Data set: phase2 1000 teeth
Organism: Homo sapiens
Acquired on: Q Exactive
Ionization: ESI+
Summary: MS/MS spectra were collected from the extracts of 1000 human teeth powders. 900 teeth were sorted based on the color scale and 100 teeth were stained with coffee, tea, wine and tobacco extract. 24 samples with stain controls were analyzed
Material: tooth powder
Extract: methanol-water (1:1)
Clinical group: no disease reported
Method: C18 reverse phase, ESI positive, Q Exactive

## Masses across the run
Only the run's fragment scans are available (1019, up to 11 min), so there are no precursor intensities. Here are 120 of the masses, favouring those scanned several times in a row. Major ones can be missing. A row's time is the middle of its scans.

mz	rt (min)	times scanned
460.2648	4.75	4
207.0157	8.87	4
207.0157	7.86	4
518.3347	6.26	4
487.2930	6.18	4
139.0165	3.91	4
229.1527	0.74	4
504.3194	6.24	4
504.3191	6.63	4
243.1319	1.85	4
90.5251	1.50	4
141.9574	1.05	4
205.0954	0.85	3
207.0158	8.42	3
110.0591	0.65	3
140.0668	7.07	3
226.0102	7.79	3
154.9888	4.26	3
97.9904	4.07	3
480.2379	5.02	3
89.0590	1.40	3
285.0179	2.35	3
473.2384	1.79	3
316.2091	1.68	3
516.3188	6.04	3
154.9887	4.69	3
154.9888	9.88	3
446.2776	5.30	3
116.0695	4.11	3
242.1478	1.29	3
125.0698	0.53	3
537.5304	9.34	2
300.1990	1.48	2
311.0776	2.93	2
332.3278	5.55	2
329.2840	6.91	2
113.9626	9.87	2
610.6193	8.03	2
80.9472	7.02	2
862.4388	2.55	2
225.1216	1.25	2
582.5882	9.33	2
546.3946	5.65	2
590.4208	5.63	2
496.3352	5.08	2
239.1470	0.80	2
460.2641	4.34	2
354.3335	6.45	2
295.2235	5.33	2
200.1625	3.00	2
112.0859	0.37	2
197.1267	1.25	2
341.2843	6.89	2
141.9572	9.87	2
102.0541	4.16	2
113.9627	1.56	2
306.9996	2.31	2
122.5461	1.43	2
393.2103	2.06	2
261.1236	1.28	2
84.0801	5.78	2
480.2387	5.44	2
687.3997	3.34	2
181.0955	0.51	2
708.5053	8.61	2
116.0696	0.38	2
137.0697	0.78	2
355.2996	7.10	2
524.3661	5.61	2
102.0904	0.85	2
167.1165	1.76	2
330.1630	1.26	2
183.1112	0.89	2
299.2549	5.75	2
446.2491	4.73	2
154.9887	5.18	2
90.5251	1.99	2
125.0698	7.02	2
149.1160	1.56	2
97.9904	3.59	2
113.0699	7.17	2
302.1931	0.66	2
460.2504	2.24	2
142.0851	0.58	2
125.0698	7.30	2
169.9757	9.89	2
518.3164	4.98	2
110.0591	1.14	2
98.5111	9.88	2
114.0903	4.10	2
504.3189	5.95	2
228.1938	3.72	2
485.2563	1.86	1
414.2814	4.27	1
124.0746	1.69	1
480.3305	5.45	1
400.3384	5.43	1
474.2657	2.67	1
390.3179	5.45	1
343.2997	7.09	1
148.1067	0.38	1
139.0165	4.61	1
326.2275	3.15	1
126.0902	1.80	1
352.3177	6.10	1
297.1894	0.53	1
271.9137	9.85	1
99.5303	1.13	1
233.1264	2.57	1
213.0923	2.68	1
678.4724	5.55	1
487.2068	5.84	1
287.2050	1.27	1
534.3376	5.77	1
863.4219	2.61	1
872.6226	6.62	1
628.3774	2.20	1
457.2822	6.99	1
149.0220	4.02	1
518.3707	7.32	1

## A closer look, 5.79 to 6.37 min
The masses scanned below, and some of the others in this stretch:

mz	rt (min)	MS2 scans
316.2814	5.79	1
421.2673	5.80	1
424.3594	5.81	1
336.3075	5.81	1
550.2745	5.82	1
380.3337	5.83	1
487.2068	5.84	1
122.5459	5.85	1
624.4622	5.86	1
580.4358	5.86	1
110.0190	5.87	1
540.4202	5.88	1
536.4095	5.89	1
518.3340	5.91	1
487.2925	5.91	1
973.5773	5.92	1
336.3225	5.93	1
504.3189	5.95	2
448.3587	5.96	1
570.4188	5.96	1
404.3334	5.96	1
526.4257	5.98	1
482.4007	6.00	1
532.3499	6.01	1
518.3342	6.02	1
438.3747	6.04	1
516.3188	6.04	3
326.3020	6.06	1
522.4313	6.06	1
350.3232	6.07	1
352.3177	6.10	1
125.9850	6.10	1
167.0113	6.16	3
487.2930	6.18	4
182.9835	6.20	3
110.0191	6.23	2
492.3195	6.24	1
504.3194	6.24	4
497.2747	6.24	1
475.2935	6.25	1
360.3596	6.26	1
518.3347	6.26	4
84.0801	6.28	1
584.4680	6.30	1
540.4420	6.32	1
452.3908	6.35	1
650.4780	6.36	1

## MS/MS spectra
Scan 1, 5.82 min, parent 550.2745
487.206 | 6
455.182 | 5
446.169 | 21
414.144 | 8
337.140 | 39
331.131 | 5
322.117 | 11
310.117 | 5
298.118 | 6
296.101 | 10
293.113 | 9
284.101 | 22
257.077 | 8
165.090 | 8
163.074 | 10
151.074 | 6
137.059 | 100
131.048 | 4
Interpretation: Tentative composition C32H40NO7+.
Peak formulas, by exact mass: 131.048: C9H7O+; 137.059: C8H9O2+; 151.074: C9H11O2+; 163.074: C10H11O2+; 165.090: C10H13O2+; 284.101: C17H16O4+•; 322.117: C20H18O4+•; 331.131: C22H19O3+; 337.140: C21H21O4+; 446.169: C27H26O6+•; 455.182: C29H27O5+; 487.206: C30H31O6+

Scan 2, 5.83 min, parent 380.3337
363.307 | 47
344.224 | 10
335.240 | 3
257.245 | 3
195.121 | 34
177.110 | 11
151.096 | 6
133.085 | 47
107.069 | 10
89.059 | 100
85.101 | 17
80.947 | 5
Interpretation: [M+NH4]+ of C20H42O5; probably 3,6,9,12-Tetraoxatetracosan-1-ol, CCCCCCCCCCCCOCCOCCOCCOCCO or a near isomer. Class: Organooxygen compounds.
Peak formulas, by exact mass: 85.101: C6H13+; 107.069: C4H11O3+; 151.096: C6H15O4+; 195.121: C8H19O5+; 363.307: C20H43O5+

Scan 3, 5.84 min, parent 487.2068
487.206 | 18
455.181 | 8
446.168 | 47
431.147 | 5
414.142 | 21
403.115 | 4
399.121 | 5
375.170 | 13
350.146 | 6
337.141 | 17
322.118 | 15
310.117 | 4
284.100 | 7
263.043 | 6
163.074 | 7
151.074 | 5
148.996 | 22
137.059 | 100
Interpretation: Tentative composition C30H31O6+.
Peak formulas, by exact mass: 137.059: C8H9O2+; 151.074: C9H11O2+; 163.074: C10H11O2+; 322.118: C20H18O4+•; 337.141: C21H21O4+; 403.115: C24H19O6+; 414.142: C26H22O5+•; 431.147: C26H23O6+; 446.168: C27H26O6+•; 455.181: C29H27O5+; 487.206: C30H31O6+ (precursor)

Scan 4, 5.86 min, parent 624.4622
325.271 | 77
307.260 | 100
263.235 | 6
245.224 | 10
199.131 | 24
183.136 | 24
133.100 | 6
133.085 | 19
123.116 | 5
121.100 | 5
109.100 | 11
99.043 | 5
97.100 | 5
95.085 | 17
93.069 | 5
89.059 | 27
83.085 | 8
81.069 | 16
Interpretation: Ion C32H66NO10+, likely [M+NH4]+ of C32H62O10; structure open.
Peak formulas, by exact mass: 81.069: C6H9+; 83.085: C6H11+; 89.059: C4H9O2+; 93.069: C7H9+; 95.085: C7H11+; 97.100: C7H13+; 99.043: C5H7O2+; 109.100: C8H13+; 121.100: C9H13+; 123.116: C9H15+; 133.085: C6H13O3+; 133.100: C10H13+; 183.136: C11H19O2+; 199.131: C11H19O3+; 245.224: C18H29+; 263.235: C18H31O+; 307.260: C20H35O2+; 325.271: C20H37O3+
Structure candidates for C32H62O10 [M+NH4]+, most likely first: CCCCCCC(O)CC=CCCCCCCCC(=O)OCCOCCOCCOCCOCCOCCOCCO (in silico) (0.10); none of these (0.90)

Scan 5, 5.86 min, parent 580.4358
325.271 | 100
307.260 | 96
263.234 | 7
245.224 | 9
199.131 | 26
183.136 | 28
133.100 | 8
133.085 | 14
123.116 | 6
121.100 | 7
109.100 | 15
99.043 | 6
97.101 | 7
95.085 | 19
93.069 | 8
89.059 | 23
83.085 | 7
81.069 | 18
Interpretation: Ion C30H62NO9+, likely [M+NH4]+ of C30H58O9; structure open.
Peak formulas, by exact mass: 81.069: C6H9+; 83.085: C6H11+; 89.059: C4H9O2+; 93.069: C7H9+; 95.085: C7H11+; 97.101: C7H13+; 99.043: C5H7O2+; 109.100: C8H13+; 121.100: C9H13+; 123.116: C9H15+; 133.085: C6H13O3+; 133.100: C10H13+; 183.136: C11H19O2+; 199.131: C11H19O3+; 245.224: C18H29+; 263.234: C18H31O+; 307.260: C20H35O2+
Structure candidates for C30H58O9 [M+NH4]+, most likely first: CCCCCCC(O)CC=CCCCCCCCC(=O)OCCOCCOCCOCCOCCOCCO (in silico) (0.09); CCCCCCCCC1OC1CCCCCCCC(=O)OCCOCCOCCOCCOCCOCCO (in silico) (0.03); none of these (0.88)

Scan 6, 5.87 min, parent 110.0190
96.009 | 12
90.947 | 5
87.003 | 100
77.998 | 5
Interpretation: Likely inorganic or metal-containing ion.

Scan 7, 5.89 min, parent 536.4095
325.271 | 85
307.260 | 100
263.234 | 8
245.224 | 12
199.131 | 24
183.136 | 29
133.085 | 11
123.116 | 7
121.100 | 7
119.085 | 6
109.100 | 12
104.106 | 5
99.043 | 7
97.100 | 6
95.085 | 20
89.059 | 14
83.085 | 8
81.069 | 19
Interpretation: Tentative composition C28H58NO8+. Some main peaks are unassigned, so the spectrum may be mixed.

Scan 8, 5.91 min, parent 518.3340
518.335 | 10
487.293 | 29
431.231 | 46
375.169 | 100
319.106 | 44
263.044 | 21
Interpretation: Ranked ion formulas (unconfirmed): C30H49NO4P+, score 0.33. Mass differences fit CH5N to 487.293.

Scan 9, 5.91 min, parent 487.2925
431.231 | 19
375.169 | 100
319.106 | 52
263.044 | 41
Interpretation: [M+H]+ of C29H43O4P; best candidate, uncertain: CC(C)(C)c1cc2c(c(C(C)(C)C)c1)OP(=O)(O)Oc1c(cc(C(C)(C)C)cc1C(C)(C)C)C2.
Peak formulas, by exact mass: 263.044: C13H12O4P+; 319.106: C17H20O4P+; 375.169: C21H28O4P+; 431.231: C25H36O4P+
Structure candidates for C29H43O4P [M+H]+, most likely first: CC(C)(C)c1cc2c(c(C(C)(C)C)c1)OP(=O)(O)Oc1c(cc(C(C)(C)C)cc1C(C)(C)C)C2 (0.54); CC(C)(C)c1ccc2c(C(C)(C)C)c1Cc1c(C(C)(C)C)ccc(c1C(C)(C)C)OP(=O)(O)O2 (0.04); COP1(=O)Oc2c(cc(C(C)(C)C)cc2C(C)(C)C)-c2cc(C(C)(C)C)cc(C(C)(C)C)c2O1 (0.04); CC(C)(C)c1cc2c(c(C(C)(C)C)c1)Cc1c(cc(C(C)(C)C)cc1C(C)(C)C)OP(=O)(O)O2 (0.04); none of these (0.34)

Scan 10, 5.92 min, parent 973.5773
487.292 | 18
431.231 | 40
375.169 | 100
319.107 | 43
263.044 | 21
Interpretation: Elutes with scan 9, and together they fit one molecule, C29H43O4P, as [M+H]+ there and [2M+H]+ here. So this ion is probably C58H87O8P2+.
Peak formulas, by exact mass: 263.044: C13H12O4P+; 319.107: C17H20O4P+; 375.169: C21H28O4P+; 431.231: C25H36O4P+

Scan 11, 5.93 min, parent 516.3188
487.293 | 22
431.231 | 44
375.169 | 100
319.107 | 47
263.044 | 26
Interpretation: Tentative composition C32H42N3O3+. This scan alone may not settle the call.

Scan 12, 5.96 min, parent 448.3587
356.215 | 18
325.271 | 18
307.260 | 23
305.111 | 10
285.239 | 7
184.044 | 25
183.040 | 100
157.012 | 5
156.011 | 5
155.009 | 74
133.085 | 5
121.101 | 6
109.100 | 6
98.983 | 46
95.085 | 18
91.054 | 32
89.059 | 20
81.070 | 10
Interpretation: Fragments with one fitting formula: 157.012 C6H5O5+, 133.085 C6H13O3+, 121.101 C9H13+, 109.100 C8H13+, 95.085 C7H11+, 91.054 C7H7+, 89.059 C4H9O2+, 81.070 C6H9+. Commonly read as 91.054 (benzyl or tropylium), 89.059 (polyethylene glycol unit), though other structures fit.

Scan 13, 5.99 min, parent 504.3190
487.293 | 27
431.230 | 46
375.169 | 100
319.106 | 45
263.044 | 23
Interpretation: Appears at about the same time as scan 9, and together they fit one molecule, C29H43O4P, as [M+H]+ there and [M+NH4]+ here. [M+NH4]+ of C29H43O4P; best candidate, uncertain: CC(C)(C)c1cc2c(c(C(C)(C)C)c1)OP(=O)(O)Oc1c(cc(C(C)(C)C)cc1C(C)(C)C)C2.
Peak formulas, by exact mass: 263.044: C13H12O4P+; 319.106: C17H20O4P+; 375.169: C21H28O4P+; 431.230: C25H36O4P+; 487.293: C29H44O4P+
Structure candidates for C29H43O4P [M+NH4]+, most likely first: CC(C)(C)c1cc2c(c(C(C)(C)C)c1)OP(=O)(O)Oc1c(cc(C(C)(C)C)cc1C(C)(C)C)C2 (0.63); none of these (0.37)

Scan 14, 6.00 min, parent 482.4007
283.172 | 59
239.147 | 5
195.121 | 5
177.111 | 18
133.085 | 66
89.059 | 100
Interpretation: Ion C25H56NO7+, likely [M+NH4]+ of C25H52O7; structure open. Class: Organooxygen compounds.
Peak formulas, by exact mass: 195.121: C8H19O5+; 239.147: C10H23O6+; 283.172: C12H27O7+
Structure candidates for C25H52O7 [M+NH4]+, most likely first: CCCCCCCCCCCCCOCCOCCOCCOCCOCCOCCO (0.27); CCCCCCCCCCCC(C)OCCOCCOCCOCCOCCOCCO (in silico) (0.08); none of these (0.65)

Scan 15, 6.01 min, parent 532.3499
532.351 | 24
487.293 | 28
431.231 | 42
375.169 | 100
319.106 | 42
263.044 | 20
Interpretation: Ranked ion formulas (unconfirmed): C31H51NO4P+, score 0.47. Mass differences fit C2H7N to 487.293.

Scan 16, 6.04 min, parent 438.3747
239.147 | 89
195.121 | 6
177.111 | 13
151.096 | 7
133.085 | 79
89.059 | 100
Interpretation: Ion C23H52NO6+, likely [M+NH4]+ of C23H48O6; structure open. Class: Organooxygen compounds.
Peak formulas, by exact mass: 151.096: C6H15O4+; 195.121: C8H19O5+; 239.147: C10H23O6+
Structure candidates for C23H48O6 [M+NH4]+, most likely first: 2-[2-[2-[2-(2-tridecoxyethoxy)ethoxy]ethoxy]ethoxy]ethanol, CCCCCCCCCCCCCOCCOCCOCCOCCOCCO (0.20); CCCCCCCCCCCC(C)OCCOCCOCCOCCOCCO (in silico) (0.11); none of these (0.69)

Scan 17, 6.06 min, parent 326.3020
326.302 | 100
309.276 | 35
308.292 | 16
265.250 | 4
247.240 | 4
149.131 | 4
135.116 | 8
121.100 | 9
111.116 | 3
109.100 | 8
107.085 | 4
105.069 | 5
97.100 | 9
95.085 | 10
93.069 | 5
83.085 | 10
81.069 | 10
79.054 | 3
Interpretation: A weak lead: NAE 18:1, C20H39NO2, [M+H]+.
Peak formulas, by exact mass: 79.054: C6H7+; 81.069: C6H9+; 83.085: C6H11+; 93.069: C7H9+; 95.085: C7H11+; 97.100: C7H13+; 105.069: C8H9+; 107.085: C8H11+; 109.100: C8H13+; 111.116: C8H15+; 121.100: C9H13+; 135.116: C10H15+; 149.131: C11H17+; 247.240: C18H31+; 265.250: C18H33O+; 308.292: C20H38NO+; 309.276: C20H37O2+; 326.302: C20H40NO2+ (precursor)

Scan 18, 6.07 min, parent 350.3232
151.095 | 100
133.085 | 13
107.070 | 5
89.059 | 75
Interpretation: [M+NH4]+ of C19H40O4; a weak lead is 2-[2-(2-tridecoxyethoxy)ethoxy]ethanol, CCCCCCCCCCCCCOCCOCCOCCO or something close to it. Class: Organooxygen compounds.
Peak formulas, by exact mass: 107.070: C4H11O3+; 151.095: C6H15O4+

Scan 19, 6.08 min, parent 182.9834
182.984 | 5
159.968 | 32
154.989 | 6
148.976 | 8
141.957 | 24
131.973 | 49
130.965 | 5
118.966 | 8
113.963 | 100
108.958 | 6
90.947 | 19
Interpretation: Likely inorganic or metal-containing ion.

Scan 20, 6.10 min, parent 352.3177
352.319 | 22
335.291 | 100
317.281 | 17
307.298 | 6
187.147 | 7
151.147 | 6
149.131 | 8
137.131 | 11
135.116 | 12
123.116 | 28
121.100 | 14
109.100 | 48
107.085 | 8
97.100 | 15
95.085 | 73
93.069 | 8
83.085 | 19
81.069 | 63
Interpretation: A weak lead: FA 22:3, C22H38O2, [M+NH4]+.
Peak formulas, by exact mass: 81.069: C6H9+; 83.085: C6H11+; 93.069: C7H9+; 95.085: C7H11+; 97.100: C7H13+; 107.085: C8H11+; 109.100: C8H13+; 121.100: C9H13+; 123.116: C9H15+; 135.116: C10H15+; 137.131: C10H17+; 149.131: C11H17+; 151.147: C11H19+; 187.147: C14H19+; 307.298: C21H39O+; 317.281: C22H37O+; 335.291: C22H39O2+; 352.319: C22H42NO2+ (precursor)

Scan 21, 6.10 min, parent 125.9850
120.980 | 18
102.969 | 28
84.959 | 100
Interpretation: Likely calcium adduct ion: CaC3H4NO2+.

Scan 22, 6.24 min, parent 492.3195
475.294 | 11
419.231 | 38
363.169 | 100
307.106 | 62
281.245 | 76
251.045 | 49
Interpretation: Ion C28H47NO4P+, likely [M+NH4]+ of C28H43O4P; structure open.
Peak formulas, by exact mass: 251.045: C12H12O4P+; 307.106: C16H20O4P+; 363.169: C20H28O4P+; 419.231: C24H36O4P+; 475.294: C28H44O4P+
Structure candidates for C28H43O4P [M+NH4]+, most likely first: bis(2,4-ditert-butylphenyl) hydrogen phosphate, CC(C)(C)c1ccc(OP(=O)(O)Oc2ccc(C(C)(C)C)cc2C(C)(C)C)c(C(C)(C)C)c1 (0.45); bis(2,6-ditert-butylphenyl) hydrogen phosphate, CC(C)(C)c1cccc(C(C)(C)C)c1OP(=O)(O)Oc1c(C(C)(C)C)cccc1C(C)(C)C (0.06); bis(3,5-ditert-butylphenyl) hydrogen phosphate, CC(C)(C)c1cc(OP(=O)(O)Oc2cc(C(C)(C)C)cc(C(C)(C)C)c2)cc(C(C)(C)C)c1 (0.03); none of these (0.46)

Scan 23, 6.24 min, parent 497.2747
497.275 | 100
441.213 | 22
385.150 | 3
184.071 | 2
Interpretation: Appears at about the same time as scan 22, and the two masses fit one molecule, C28H43O4P, as [M+NH4]+ there and [M+Na]+ here. [M+Na]+ of C28H43O4P; best candidate, uncertain: bis(2,4-ditert-butylphenyl) hydrogen phosphate, CC(C)(C)c1ccc(OP(=O)(O)Oc2ccc(C(C)(C)C)cc2C(C)(C)C)c(C(C)(C)C)c1. Class: Organic phosphoric acids and derivatives. This ion alone may not settle the call.
Peak formulas, by exact mass: 385.150: C20H27NaO4P+; 441.213: C24H35NaO4P+; 497.275: C28H43NaO4P+ (precursor)

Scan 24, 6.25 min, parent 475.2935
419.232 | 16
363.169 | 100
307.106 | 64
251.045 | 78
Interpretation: Comes out with scan 23, and together they fit one molecule, C28H43O4P, as [M+Na]+ there and [M+H]+ here. [M+H]+ of C28H43O4P; best candidate, uncertain: bis(2,4-ditert-butylphenyl) hydrogen phosphate, CC(C)(C)c1ccc(OP(=O)(O)Oc2ccc(C(C)(C)C)cc2C(C)(C)C)c(C(C)(C)C)c1. Class: Organic phosphoric acids and derivatives.
Peak formulas, by exact mass: 251.045: C12H12O4P+; 307.106: C16H20O4P+; 363.169: C20H28O4P+; 419.232: C24H36O4P+
Structure candidates for C28H43O4P [M+H]+, most likely first: bis(2,4-ditert-butylphenyl) hydrogen phosphate, CC(C)(C)c1ccc(OP(=O)(O)Oc2ccc(C(C)(C)C)cc2C(C)(C)C)c(C(C)(C)C)c1 (0.51); none of these (0.49)

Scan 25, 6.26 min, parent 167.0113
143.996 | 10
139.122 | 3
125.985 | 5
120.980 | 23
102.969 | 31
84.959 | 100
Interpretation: Likely inorganic or metal-containing ion.

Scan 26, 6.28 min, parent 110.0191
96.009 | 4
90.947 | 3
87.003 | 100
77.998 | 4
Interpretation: Likely inorganic or metal-containing ion. This scan alone may not settle the call.

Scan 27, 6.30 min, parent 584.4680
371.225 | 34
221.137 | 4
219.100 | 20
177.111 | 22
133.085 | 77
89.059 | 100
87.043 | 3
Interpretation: [M+NH4]+ of C30H62O9; a weak lead is CCCCCCCCCCCCCCOCCOCCOCCOCCOCCOCCOCCOCCO or something close to it. Class: Organooxygen compounds.
Peak formulas, by exact mass: 89.059: C4H9O2+; 133.085: C6H13O3+; 177.111: C8H17O4+; 219.100: C13H15O3+; 371.225: C16H35O9+

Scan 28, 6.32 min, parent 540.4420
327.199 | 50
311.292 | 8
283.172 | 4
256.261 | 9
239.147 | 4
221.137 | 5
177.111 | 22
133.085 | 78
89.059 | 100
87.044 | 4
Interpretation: [M+NH4]+ of C28H58O8; a weak lead is CCCCCCCCCCCCCCOCCOCCOCCOCCOCCOCCOCCO or something close to it. Class: Organooxygen compounds.
Peak formulas, by exact mass: 87.044: C4H7O2+; 256.261: C16H34NO+; 283.172: C12H27O7+; 327.199: C14H31O8+

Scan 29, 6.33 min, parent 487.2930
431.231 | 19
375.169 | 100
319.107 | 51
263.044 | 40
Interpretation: [M+H]+ of C29H43O4P; best candidate, uncertain: CC(C)(C)c1cc2c(c(C(C)(C)C)c1)OP(=O)(O)Oc1c(cc(C(C)(C)C)cc1C(C)(C)C)C2. Class: Organic phosphoric acids and derivatives.
Peak formulas, by exact mass: 263.044: C13H12O4P+; 319.107: C17H20O4P+; 375.169: C21H28O4P+; 431.231: C25H36O4P+
Structure candidates for C29H43O4P [M+H]+, most likely first: CC(C)(C)c1cc2c(c(C(C)(C)C)c1)OP(=O)(O)Oc1c(cc(C(C)(C)C)cc1C(C)(C)C)C2 (0.54); CC(C)(C)c1ccc2c(C(C)(C)C)c1Cc1c(C(C)(C)C)ccc(c1C(C)(C)C)OP(=O)(O)O2 (0.04); COP1(=O)Oc2c(cc(C(C)(C)C)cc2C(C)(C)C)-c2cc(C(C)(C)C)cc(C(C)(C)C)c2O1 (0.04); CC(C)(C)c1cc2c(c(C(C)(C)C)c1)Cc1c(cc(C(C)(C)C)cc1C(C)(C)C)OP(=O)(O)O2 (0.04); none of these (0.34)

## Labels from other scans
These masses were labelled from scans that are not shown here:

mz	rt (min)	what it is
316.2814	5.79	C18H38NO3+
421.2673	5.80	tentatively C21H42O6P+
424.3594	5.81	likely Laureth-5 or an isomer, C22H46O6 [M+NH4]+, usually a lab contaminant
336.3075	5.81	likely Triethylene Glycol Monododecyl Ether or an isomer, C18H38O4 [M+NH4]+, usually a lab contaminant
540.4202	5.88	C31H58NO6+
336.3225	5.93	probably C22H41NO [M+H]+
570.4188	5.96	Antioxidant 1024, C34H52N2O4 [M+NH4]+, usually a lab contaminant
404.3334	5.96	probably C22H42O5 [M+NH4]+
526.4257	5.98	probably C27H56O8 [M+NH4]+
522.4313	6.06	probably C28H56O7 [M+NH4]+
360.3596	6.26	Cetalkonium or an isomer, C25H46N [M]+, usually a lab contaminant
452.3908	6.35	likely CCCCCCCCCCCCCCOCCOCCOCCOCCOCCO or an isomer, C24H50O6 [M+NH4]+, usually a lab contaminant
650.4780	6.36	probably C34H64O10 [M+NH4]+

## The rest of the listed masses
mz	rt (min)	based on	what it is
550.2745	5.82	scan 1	tentatively C32H40NO7+
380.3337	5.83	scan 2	likely 3,6,9,12-Tetraoxatetracosan-1-ol or an isomer, C20H42O5 [M+NH4]+, usually a lab contaminant
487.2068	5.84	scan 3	tentatively C30H31O6+
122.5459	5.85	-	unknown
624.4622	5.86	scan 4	probably C32H62O10 [M+NH4]+
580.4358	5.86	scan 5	probably C30H58O9 [M+NH4]+
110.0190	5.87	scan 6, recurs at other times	probably an inorganic or metal-containing ion (perhaps background, or a peak's tail)
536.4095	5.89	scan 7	tentatively C28H58NO8+ (the spectrum may be mixed)
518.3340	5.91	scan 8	unknown
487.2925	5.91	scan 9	tentatively CC(C)(C)c1cc2c(c(C(C)(C)C)c1)OP(=O)(O)Oc1c(cc(C(C)(C)C)cc1C(C)(C)C)C2, C29H43O4P [M+H]+, usually a lab contaminant
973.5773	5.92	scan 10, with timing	probably [2M+H]+ of the molecule that gives 487.2925 (C29H43O4P), usually a lab contaminant
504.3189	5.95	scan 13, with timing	probably [M+NH4]+ of the molecule that gives 487.2925 (C29H43O4P), usually a lab contaminant
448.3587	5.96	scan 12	unknown
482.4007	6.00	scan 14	probably C25H52O7 [M+NH4]+
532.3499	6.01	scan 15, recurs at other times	unknown (perhaps background, or a peak's tail)
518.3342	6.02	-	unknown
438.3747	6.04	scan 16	probably C23H48O6 [M+NH4]+
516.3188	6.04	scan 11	tentatively C32H42N3O3+
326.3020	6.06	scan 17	tentatively NAE 18:1, C20H39NO2 [M+H]+
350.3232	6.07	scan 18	tentatively 2-[2-(2-tridecoxyethoxy)ethoxy]ethanol or an isomer, C19H40O4 [M+NH4]+, usually a lab contaminant
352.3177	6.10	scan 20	tentatively FA 22:3, C22H38O2 [M+NH4]+
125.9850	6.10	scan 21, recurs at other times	probably a calcium adduct ion (perhaps background, or a peak's tail)
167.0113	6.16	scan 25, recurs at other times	probably an inorganic or metal-containing ion (perhaps background, or a peak's tail)
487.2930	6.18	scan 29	tentatively CC(C)(C)c1cc2c(c(C(C)(C)C)c1)OP(=O)(O)Oc1c(cc(C(C)(C)C)cc1C(C)(C)C)C2, C29H43O4P [M+H]+, usually a lab contaminant
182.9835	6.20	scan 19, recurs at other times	probably an inorganic or metal-containing ion (perhaps background, or a peak's tail)
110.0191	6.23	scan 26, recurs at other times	probably an inorganic or metal-containing ion (perhaps background, or a peak's tail)
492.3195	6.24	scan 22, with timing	probably [M+NH4]+ of the molecule that gives 475.2935 (C28H43O4P), usually a lab contaminant
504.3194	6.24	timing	probably [M+NH4]+ of the molecule that gives 487.2930 (C29H43O4P), usually a lab contaminant
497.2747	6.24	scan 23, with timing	probably [M+Na]+ of the molecule that gives 475.2935 (C28H43O4P), usually a lab contaminant
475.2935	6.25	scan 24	tentatively bis(2,4-ditert-butylphenyl) hydrogen phosphate, C28H43O4P [M+H]+, usually a lab contaminant
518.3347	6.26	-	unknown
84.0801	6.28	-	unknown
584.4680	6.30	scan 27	tentatively CCCCCCCCCCCCCCOCCOCCOCCOCCOCCOCCOCCOCCO or an isomer, C30H62O9 [M+NH4]+, usually a lab contaminant
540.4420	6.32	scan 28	tentatively CCCCCCCCCCCCCCOCCOCCOCCOCCOCCOCCOCCO or an isomer, C28H58O8 [M+NH4]+, usually a lab contaminant

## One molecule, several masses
- At 5.91 min, 3 masses probably come from one molecule, tentatively CC(C)(C)c1cc2c(c(C(C)(C)C)c1)OP(=O)(O)Oc1c(cc(C(C)(C)C)cc1C(C)(C)C)C2 (C29H43O4P), usually a lab contaminant: 487.2925 [M+H]+, 504.3189 [M+NH4]+ and 973.5773 [2M+H]+.
- At 6.18 min, 2 masses probably come from one molecule, tentatively CC(C)(C)c1cc2c(c(C(C)(C)C)c1)OP(=O)(O)Oc1c(cc(C(C)(C)C)cc1C(C)(C)C)C2 (C29H43O4P), usually a lab contaminant: 487.2930 [M+H]+ and 504.3194 [M+NH4]+.
- At 6.25 min, 3 masses probably come from one molecule, tentatively bis(2,4-ditert-butylphenyl) hydrogen phosphate (C28H43O4P), usually a lab contaminant: 475.2935 [M+H]+, 497.2747 [M+Na]+ and 492.3195 [M+NH4]+.